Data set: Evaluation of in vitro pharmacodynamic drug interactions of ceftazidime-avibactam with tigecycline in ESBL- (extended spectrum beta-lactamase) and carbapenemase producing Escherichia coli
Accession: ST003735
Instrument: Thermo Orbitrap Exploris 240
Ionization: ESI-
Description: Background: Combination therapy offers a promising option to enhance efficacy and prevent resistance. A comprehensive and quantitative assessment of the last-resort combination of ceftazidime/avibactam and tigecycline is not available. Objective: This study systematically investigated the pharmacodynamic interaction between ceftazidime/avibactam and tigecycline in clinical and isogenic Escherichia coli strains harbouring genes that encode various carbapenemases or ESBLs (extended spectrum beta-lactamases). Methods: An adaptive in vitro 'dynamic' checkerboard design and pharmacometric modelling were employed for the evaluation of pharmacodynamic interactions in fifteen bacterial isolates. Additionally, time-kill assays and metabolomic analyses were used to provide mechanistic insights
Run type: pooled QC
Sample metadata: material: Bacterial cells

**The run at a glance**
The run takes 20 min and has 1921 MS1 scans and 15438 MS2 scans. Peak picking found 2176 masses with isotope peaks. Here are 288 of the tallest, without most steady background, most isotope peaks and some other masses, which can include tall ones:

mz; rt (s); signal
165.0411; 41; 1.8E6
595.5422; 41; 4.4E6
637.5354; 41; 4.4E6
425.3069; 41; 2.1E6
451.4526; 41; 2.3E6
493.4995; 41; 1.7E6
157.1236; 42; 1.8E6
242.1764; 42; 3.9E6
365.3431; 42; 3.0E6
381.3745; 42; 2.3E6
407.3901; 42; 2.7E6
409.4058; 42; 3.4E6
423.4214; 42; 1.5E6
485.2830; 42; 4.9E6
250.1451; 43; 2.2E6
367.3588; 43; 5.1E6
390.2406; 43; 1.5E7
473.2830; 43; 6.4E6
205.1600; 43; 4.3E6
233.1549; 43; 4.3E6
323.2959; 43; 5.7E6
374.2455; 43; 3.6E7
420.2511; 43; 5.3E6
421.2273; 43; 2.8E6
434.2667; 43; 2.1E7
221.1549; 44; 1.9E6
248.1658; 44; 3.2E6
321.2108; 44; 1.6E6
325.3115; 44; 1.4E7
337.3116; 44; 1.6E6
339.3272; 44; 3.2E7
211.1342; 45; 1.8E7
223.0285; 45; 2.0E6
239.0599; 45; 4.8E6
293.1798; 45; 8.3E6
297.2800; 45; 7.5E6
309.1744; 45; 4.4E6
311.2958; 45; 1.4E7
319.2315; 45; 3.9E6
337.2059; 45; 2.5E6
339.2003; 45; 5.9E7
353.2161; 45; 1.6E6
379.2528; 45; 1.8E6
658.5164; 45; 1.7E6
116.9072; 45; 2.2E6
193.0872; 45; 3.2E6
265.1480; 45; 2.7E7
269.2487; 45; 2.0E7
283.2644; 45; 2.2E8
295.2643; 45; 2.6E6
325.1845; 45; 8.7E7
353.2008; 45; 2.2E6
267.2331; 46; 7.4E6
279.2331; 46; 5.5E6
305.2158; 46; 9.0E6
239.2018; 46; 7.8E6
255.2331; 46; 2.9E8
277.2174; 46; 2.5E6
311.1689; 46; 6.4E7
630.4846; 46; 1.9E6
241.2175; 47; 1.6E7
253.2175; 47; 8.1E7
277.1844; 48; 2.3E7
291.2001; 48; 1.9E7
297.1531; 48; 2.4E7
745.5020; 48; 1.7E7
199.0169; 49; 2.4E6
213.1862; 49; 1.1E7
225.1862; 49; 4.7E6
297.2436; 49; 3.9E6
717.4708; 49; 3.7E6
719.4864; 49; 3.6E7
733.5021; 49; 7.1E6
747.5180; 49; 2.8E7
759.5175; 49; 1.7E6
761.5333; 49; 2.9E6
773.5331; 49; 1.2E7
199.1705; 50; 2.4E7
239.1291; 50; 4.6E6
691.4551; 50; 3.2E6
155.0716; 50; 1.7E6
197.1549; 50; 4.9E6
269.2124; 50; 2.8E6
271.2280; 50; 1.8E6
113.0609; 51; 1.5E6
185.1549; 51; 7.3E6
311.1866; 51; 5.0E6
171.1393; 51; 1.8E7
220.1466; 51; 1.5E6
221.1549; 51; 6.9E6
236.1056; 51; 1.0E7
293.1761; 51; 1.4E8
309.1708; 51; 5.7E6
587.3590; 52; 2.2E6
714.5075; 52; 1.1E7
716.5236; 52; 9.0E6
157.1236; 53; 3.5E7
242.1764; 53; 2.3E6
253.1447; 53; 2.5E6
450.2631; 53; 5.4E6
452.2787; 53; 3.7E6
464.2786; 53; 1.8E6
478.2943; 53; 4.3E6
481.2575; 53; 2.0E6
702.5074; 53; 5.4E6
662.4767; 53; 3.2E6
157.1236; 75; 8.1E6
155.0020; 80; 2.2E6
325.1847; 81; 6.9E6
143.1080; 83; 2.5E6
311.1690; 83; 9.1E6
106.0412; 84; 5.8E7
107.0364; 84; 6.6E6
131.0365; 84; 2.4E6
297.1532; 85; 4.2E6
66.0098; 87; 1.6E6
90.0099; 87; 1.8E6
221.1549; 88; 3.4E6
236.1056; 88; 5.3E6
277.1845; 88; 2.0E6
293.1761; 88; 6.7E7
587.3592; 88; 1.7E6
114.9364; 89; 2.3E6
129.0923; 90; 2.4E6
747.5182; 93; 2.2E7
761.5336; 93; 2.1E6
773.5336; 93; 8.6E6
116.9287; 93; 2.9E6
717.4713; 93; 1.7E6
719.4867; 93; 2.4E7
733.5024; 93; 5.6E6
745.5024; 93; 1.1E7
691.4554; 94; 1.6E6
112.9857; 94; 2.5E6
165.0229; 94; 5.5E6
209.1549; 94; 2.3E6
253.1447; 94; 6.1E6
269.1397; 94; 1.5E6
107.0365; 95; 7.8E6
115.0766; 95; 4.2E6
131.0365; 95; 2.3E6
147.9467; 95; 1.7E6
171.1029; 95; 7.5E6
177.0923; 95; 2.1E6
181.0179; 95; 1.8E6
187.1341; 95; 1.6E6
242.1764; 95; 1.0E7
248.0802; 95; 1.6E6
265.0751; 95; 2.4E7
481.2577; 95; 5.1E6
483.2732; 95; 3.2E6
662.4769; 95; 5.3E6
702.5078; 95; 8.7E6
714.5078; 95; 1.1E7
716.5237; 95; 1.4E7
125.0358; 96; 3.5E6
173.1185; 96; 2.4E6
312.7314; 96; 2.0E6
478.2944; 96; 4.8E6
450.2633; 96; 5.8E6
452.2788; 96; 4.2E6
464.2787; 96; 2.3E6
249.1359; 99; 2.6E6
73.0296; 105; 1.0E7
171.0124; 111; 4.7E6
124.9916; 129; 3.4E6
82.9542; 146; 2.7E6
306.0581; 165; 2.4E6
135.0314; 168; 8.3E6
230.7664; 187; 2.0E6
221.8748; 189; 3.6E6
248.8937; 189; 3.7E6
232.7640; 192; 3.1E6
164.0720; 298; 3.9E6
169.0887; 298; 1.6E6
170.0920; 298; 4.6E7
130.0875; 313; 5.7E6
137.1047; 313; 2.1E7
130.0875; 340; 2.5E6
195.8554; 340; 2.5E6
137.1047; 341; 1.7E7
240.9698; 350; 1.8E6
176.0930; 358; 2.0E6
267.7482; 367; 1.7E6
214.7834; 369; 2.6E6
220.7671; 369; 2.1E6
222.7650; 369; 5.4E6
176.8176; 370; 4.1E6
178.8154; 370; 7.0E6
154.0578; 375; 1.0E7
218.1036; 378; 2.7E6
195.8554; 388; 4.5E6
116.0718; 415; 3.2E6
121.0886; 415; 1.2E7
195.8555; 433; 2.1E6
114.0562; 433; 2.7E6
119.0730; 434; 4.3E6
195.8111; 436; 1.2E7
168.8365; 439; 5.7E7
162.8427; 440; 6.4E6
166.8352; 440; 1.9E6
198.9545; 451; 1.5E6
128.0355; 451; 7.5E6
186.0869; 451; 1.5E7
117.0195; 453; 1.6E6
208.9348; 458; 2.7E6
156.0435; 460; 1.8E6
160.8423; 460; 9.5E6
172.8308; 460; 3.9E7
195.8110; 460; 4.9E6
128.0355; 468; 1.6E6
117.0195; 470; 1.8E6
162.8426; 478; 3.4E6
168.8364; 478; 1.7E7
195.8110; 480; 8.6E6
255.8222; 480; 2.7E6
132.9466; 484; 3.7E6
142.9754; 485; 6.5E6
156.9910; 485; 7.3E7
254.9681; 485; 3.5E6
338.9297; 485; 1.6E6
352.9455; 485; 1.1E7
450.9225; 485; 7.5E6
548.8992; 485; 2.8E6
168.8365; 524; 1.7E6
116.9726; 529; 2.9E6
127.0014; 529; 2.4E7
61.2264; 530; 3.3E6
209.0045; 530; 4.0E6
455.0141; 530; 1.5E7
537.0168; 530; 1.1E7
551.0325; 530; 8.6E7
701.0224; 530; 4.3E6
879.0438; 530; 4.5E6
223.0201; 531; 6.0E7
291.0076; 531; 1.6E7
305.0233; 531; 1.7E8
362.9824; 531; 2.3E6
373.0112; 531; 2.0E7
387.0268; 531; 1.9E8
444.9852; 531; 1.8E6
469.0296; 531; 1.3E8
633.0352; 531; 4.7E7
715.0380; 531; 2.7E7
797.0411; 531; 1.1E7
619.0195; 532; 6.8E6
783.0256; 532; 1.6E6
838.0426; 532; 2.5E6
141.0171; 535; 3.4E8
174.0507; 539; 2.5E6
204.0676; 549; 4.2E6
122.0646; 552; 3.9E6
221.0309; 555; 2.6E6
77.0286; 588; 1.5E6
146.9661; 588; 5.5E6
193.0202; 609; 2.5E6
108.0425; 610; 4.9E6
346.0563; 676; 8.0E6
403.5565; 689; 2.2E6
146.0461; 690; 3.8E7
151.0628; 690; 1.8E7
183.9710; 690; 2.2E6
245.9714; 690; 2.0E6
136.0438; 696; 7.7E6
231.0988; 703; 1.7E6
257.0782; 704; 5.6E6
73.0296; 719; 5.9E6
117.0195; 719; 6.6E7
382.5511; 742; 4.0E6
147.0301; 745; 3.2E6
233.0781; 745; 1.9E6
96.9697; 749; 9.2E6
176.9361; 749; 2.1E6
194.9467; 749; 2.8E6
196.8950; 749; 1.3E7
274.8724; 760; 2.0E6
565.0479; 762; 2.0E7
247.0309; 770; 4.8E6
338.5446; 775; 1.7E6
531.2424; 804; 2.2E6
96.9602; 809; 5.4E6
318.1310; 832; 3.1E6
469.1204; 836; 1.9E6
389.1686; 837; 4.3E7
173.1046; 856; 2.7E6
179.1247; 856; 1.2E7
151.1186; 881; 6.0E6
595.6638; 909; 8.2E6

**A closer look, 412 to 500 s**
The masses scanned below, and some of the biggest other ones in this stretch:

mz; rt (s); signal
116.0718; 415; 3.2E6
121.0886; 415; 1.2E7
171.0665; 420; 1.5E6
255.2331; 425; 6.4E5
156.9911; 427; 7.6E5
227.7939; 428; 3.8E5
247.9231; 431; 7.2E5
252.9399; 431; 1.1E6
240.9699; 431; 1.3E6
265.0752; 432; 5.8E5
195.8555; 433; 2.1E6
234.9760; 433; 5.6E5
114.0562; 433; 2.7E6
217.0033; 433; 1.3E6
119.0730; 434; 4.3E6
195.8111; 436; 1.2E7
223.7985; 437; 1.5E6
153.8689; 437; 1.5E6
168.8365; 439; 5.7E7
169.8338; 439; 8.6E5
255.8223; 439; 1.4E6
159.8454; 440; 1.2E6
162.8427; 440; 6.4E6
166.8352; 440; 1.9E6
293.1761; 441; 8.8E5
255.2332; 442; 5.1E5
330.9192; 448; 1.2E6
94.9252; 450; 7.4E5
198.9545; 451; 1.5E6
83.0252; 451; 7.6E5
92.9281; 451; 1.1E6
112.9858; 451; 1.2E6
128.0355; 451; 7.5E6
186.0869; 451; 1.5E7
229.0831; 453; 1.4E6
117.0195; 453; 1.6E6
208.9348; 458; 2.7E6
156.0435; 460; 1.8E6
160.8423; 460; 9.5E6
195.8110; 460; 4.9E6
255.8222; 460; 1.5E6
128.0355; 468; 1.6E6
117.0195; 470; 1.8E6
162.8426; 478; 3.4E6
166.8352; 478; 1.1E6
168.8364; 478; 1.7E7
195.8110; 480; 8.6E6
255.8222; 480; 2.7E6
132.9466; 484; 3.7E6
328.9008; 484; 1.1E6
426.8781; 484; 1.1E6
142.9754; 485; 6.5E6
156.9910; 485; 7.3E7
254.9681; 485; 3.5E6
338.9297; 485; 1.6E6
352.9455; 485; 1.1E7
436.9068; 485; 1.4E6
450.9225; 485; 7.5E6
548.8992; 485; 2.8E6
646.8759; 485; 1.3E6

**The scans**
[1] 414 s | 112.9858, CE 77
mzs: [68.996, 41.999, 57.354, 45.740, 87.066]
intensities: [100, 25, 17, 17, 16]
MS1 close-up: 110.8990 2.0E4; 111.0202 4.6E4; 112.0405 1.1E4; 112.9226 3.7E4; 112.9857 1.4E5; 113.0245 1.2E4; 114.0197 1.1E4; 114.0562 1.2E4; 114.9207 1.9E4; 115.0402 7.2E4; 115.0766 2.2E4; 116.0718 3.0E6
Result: Tentatively Trifluoroacetic acid, O=C(O)C(F)(F)F (C2HF3O2, [M-H]-). Likely class: Carboxylic acids and derivatives.
Structure candidates for C2HF3O2 [M-H]-, most likely first:
  Trifluoroacetic acid, O=C(O)C(F)(F)F, p=0.50
  2,2-difluoro-2-hydroxyacetyl fluoride, O=C(F)C(O)(F)F, p=0.11
  3,3,4-trifluorodioxetane, FC1OOC1(F)F, p=0.05
  other, p=0.34
Fragment ions:
  68.996 CF3- (loss of CO2)

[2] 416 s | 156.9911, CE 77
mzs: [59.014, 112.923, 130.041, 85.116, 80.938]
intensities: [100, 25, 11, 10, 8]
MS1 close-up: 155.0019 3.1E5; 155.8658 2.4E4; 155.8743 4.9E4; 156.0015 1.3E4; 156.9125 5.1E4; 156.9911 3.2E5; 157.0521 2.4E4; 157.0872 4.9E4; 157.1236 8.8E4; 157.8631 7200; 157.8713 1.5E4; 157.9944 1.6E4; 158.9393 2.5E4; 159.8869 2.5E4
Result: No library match. No formula scored well. Mass differences fit H3PO4 to 59.014.

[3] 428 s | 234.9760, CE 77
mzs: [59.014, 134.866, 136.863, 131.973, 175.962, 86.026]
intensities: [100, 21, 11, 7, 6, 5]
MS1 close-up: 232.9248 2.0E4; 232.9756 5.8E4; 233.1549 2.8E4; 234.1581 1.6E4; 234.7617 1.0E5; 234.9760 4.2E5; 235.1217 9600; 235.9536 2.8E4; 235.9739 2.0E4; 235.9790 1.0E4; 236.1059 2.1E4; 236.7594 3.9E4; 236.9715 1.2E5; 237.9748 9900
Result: Likely inorganic or metal-containing ion. This scan alone may not settle the call.

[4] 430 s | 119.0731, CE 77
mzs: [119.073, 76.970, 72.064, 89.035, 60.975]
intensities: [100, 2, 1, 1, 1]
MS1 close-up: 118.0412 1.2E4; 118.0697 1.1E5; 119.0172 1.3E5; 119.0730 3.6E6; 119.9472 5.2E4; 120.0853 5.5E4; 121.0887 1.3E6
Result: Likely inorganic or metal-containing ion. This scan alone may not settle the call.

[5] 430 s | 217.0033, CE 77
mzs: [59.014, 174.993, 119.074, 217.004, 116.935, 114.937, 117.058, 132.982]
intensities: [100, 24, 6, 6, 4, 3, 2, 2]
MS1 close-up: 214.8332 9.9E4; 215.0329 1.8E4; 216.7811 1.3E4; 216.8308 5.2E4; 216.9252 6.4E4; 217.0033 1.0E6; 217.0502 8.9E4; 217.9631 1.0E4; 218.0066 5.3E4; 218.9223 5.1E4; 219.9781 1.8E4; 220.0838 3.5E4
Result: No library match. Candidate ion formulas, none certain: C4H11O6P2-, score 0.55; C5H5N4O4S-, score 0.10. If right, neutral C4H12O6P2, [M-H]-. Under C4H11O6P2-: assigned ions: 174.993 C2H9O5P2-, 59.014 C2H3O2-. Mass differences fit C2H2O to 174.993.

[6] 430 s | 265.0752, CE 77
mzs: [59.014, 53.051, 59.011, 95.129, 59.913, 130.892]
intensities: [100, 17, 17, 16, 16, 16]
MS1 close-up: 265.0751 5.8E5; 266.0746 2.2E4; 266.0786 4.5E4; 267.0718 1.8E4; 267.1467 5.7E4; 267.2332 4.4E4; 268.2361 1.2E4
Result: Likely formula C10H18O6S ([M-H]-, ion C10H17O6S-). This scan alone may not settle the call.
Fragment ions:
  59.014 C2H3O2-

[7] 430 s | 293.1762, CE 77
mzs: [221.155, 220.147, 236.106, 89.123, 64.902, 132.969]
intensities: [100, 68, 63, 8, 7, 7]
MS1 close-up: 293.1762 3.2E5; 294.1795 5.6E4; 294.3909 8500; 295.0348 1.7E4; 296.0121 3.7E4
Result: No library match. Candidate ion formulas, none certain: C17H25O4-, score 0.89.

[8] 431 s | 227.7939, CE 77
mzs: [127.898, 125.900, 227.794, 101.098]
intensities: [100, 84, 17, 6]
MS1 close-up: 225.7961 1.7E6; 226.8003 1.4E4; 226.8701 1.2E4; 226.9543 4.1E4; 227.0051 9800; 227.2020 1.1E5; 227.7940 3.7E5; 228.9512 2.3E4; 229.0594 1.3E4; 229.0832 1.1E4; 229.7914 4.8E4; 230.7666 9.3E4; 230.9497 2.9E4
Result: Likely inorganic or metal-containing ion. This scan alone may not settle the call.

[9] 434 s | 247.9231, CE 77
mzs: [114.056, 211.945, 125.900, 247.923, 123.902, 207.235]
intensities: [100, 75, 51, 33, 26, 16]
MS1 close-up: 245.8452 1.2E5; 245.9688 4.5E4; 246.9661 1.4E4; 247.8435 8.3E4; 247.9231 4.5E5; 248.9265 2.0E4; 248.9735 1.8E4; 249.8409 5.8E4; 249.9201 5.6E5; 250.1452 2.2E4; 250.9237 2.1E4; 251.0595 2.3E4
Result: Likely inorganic or metal-containing ion.

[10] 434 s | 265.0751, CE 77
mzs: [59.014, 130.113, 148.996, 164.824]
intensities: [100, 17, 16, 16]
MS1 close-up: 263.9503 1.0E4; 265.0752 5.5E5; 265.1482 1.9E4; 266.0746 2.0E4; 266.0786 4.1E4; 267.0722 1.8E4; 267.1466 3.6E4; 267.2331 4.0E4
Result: Likely formula C10H18O6S ([M-H]-, ion C10H17O6S-). This scan alone may not settle the call.
Fragment ions:
  59.014 C2H3O2-

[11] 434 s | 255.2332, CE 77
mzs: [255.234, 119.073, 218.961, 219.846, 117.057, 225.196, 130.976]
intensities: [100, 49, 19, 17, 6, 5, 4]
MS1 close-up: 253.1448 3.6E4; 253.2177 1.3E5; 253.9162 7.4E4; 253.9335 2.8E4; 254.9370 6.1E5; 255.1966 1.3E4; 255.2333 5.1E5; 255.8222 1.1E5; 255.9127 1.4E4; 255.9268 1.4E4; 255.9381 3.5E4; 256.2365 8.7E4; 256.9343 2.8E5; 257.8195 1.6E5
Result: Best ion formula, uncertain: C16H31O2-. The spectrum may be mixed.

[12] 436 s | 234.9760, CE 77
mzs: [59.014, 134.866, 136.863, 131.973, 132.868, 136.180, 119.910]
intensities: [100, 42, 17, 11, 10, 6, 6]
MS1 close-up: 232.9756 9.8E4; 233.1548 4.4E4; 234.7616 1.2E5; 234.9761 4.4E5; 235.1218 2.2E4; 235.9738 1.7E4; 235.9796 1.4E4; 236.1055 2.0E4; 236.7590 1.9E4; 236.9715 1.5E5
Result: Likely inorganic or metal-containing ion. This scan alone may not settle the call.

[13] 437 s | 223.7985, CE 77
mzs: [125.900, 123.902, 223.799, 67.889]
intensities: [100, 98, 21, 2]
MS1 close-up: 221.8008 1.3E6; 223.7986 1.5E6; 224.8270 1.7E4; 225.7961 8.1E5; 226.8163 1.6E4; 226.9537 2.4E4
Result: Likely inorganic or metal-containing ion.

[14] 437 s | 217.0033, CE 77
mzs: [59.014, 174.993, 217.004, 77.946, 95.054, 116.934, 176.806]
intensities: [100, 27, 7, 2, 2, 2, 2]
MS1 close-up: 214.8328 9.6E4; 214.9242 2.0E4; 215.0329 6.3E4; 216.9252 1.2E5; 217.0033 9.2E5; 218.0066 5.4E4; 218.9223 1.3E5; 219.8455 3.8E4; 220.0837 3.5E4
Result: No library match. No formula scored well. Mass differences fit C2H2O to 174.993.

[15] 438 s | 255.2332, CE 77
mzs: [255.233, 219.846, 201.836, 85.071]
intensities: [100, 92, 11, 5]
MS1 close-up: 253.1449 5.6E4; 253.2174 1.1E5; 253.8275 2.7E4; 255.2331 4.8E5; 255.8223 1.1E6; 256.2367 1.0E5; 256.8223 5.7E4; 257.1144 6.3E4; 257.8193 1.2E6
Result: Composition C16H31O2-; not identified further. Some main peaks are unassigned, so the spectrum may be mixed.

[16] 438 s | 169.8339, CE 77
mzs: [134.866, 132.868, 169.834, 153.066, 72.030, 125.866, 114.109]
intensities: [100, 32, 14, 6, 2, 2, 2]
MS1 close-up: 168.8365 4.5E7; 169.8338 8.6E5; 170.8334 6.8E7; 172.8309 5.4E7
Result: Likely inorganic or metal-containing ion.

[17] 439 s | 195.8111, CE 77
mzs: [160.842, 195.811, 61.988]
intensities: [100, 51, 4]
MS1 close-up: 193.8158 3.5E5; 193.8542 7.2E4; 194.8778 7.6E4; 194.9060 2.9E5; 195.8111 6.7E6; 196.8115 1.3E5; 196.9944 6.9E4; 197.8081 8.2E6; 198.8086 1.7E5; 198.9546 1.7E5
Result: Likely inorganic or metal-containing ion. This scan alone may not settle the call.

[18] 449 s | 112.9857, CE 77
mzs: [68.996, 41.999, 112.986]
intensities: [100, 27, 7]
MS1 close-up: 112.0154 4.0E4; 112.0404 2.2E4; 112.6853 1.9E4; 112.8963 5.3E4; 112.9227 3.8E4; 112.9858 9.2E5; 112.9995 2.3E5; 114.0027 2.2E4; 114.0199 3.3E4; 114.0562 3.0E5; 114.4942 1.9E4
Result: Likely formula C2HF3O2 ([M-H]-, ion C2F3O2-). Likely class: Carboxylic acids and derivatives.
Structure candidates for C2HF3O2 [M-H]-, most likely first:
  Trifluoroacetic acid, O=C(O)C(F)(F)F, p=0.49
  2,2-difluoro-2-hydroxyacetyl fluoride, O=C(F)C(O)(F)F, p=0.11
  3,3,4-trifluorodioxetane, FC1OOC1(F)F, p=0.05
  other, p=0.35
Fragment ions:
  112.986 C2F3O2- precursor
  68.996 CF3- (loss of CO2)

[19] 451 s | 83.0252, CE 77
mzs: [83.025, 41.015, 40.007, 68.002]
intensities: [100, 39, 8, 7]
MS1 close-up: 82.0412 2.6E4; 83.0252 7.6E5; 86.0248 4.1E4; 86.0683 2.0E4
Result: Likely formula C3H4N2O ([M-H]-, ion C3H3N2O-).
Structure candidates for C3H4N2O [M-H]-, most likely first:
  N-cyanoacetamide, CC(=O)NC#N, p=0.43
  other, p=0.57
Fragment ions:
  83.025 C3H3N2O- precursor
  68.002 C2N2O-•

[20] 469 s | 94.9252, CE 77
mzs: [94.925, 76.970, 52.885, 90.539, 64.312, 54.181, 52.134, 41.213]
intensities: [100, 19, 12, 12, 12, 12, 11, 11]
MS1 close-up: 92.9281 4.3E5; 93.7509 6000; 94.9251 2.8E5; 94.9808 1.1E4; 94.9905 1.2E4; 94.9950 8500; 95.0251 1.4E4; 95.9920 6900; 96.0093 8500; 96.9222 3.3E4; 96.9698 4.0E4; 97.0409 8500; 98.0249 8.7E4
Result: Likely inorganic or metal-containing ion. This scan alone may not settle the call.

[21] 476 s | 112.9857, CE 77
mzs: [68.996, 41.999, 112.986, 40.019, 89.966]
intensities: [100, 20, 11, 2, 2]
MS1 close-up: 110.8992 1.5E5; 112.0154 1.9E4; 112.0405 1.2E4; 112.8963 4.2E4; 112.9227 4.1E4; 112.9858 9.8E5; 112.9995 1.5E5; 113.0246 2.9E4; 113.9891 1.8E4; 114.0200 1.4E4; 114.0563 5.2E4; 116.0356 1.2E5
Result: Tentatively Trifluoroacetic acid, O=C(O)C(F)(F)F (C2HF3O2, [M-H]-). Likely class: Carboxylic acids and derivatives.
Structure candidates for C2HF3O2 [M-H]-, most likely first:
  Trifluoroacetic acid, O=C(O)C(F)(F)F, p=0.64
  other, p=0.36
Fragment ions:
  112.986 C2F3O2- precursor
  68.996 CF3- (loss of CO2)

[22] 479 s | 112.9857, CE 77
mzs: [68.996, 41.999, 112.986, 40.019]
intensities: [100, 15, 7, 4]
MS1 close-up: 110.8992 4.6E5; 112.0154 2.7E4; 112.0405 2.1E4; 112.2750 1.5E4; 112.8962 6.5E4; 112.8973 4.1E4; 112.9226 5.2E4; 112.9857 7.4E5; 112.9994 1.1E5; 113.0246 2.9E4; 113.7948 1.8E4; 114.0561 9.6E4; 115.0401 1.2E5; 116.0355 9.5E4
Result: Tentatively Trifluoroacetic acid, O=C(O)C(F)(F)F (C2HF3O2, [M-H]-). Likely class: Carboxylic acids and derivatives.
Structure candidates for C2HF3O2 [M-H]-, most likely first:
  Trifluoroacetic acid, O=C(O)C(F)(F)F, p=0.64
  other, p=0.36
Fragment ions:
  112.986 C2F3O2- precursor
  68.996 CF3- (loss of CO2)

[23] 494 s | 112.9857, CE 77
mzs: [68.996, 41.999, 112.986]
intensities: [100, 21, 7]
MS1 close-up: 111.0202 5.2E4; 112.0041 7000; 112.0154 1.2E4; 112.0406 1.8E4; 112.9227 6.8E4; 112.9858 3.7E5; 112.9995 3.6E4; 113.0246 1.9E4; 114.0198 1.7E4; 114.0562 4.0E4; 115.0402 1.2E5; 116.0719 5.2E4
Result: Tentatively Trifluoroacetic acid, O=C(O)C(F)(F)F (C2HF3O2, [M-H]-). Likely class: Carboxylic acids and derivatives.
Structure candidates for C2HF3O2 [M-H]-, most likely first:
  Trifluoroacetic acid, O=C(O)C(F)(F)F, p=0.64
  other, p=0.36
Fragment ions:
  112.986 C2F3O2- precursor
  68.996 CF3- (loss of CO2)

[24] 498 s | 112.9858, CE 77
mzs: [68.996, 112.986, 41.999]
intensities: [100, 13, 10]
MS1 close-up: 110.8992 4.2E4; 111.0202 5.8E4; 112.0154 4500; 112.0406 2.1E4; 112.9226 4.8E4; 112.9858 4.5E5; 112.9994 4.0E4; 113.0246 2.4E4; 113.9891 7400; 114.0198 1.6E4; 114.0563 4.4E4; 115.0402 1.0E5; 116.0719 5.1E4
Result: Tentatively Trifluoroacetic acid, O=C(O)C(F)(F)F (C2HF3O2, [M-H]-). Likely class: Carboxylic acids and derivatives.
Structure candidates for C2HF3O2 [M-H]-, most likely first:
  Trifluoroacetic acid, O=C(O)C(F)(F)F, p=0.52
  other, p=0.48
Fragment ions:
  112.986 C2F3O2- precursor
  68.996 CF3- (loss of CO2)

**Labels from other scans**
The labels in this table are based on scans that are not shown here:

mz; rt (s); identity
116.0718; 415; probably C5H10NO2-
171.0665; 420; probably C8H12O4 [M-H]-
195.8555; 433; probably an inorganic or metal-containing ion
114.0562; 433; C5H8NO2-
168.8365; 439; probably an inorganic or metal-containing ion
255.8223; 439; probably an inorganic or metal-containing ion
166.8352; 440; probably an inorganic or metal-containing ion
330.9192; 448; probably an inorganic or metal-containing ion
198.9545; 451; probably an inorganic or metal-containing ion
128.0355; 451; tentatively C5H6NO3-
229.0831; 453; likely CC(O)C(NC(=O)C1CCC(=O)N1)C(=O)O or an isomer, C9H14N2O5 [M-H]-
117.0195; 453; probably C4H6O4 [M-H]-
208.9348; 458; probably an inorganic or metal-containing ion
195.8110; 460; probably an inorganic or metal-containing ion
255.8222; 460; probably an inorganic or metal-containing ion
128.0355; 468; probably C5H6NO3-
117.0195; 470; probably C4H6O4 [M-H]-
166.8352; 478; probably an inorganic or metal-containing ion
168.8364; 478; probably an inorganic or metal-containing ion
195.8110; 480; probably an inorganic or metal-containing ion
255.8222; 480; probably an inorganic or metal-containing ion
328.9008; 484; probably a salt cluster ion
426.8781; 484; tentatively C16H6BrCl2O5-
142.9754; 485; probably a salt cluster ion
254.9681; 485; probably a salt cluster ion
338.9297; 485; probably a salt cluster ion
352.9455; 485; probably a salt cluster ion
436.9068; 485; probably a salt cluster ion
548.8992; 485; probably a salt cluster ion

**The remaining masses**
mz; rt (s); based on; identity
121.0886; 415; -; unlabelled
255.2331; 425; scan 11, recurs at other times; tentatively C16H31O2- (the spectrum may be mixed) (perhaps background, or a peak's tail)
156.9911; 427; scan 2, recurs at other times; unlabelled (perhaps background, or a peak's tail)
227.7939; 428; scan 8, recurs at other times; probably an inorganic or metal-containing ion (perhaps background, or a peak's tail)
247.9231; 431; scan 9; probably an inorganic or metal-containing ion
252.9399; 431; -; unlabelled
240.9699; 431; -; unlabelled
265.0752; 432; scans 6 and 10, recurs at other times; probably C10H18O6S [M-H]- (perhaps background, or a peak's tail)
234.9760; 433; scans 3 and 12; probably an inorganic or metal-containing ion
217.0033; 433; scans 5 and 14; unlabelled
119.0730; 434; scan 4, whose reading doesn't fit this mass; unlabelled
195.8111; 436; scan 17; probably an inorganic or metal-containing ion
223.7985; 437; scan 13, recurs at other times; probably an inorganic or metal-containing ion (perhaps background, or a peak's tail)
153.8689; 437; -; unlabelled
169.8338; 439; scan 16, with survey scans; probably an isotope peak of 167.8370
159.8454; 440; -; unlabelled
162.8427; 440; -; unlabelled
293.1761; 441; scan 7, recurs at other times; unlabelled (perhaps background, or a peak's tail)
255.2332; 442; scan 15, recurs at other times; probably C16H31O2- (the spectrum may be mixed) (perhaps background, or a peak's tail)
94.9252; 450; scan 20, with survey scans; probably an isotope peak of 92.9281
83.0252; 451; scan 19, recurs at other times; probably C3H4N2O [M-H]- (perhaps background, or a peak's tail)
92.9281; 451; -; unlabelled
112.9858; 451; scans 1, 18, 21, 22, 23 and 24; tentatively Trifluoroacetic acid, C2HF3O2 [M-H]-, usually a lab contaminant
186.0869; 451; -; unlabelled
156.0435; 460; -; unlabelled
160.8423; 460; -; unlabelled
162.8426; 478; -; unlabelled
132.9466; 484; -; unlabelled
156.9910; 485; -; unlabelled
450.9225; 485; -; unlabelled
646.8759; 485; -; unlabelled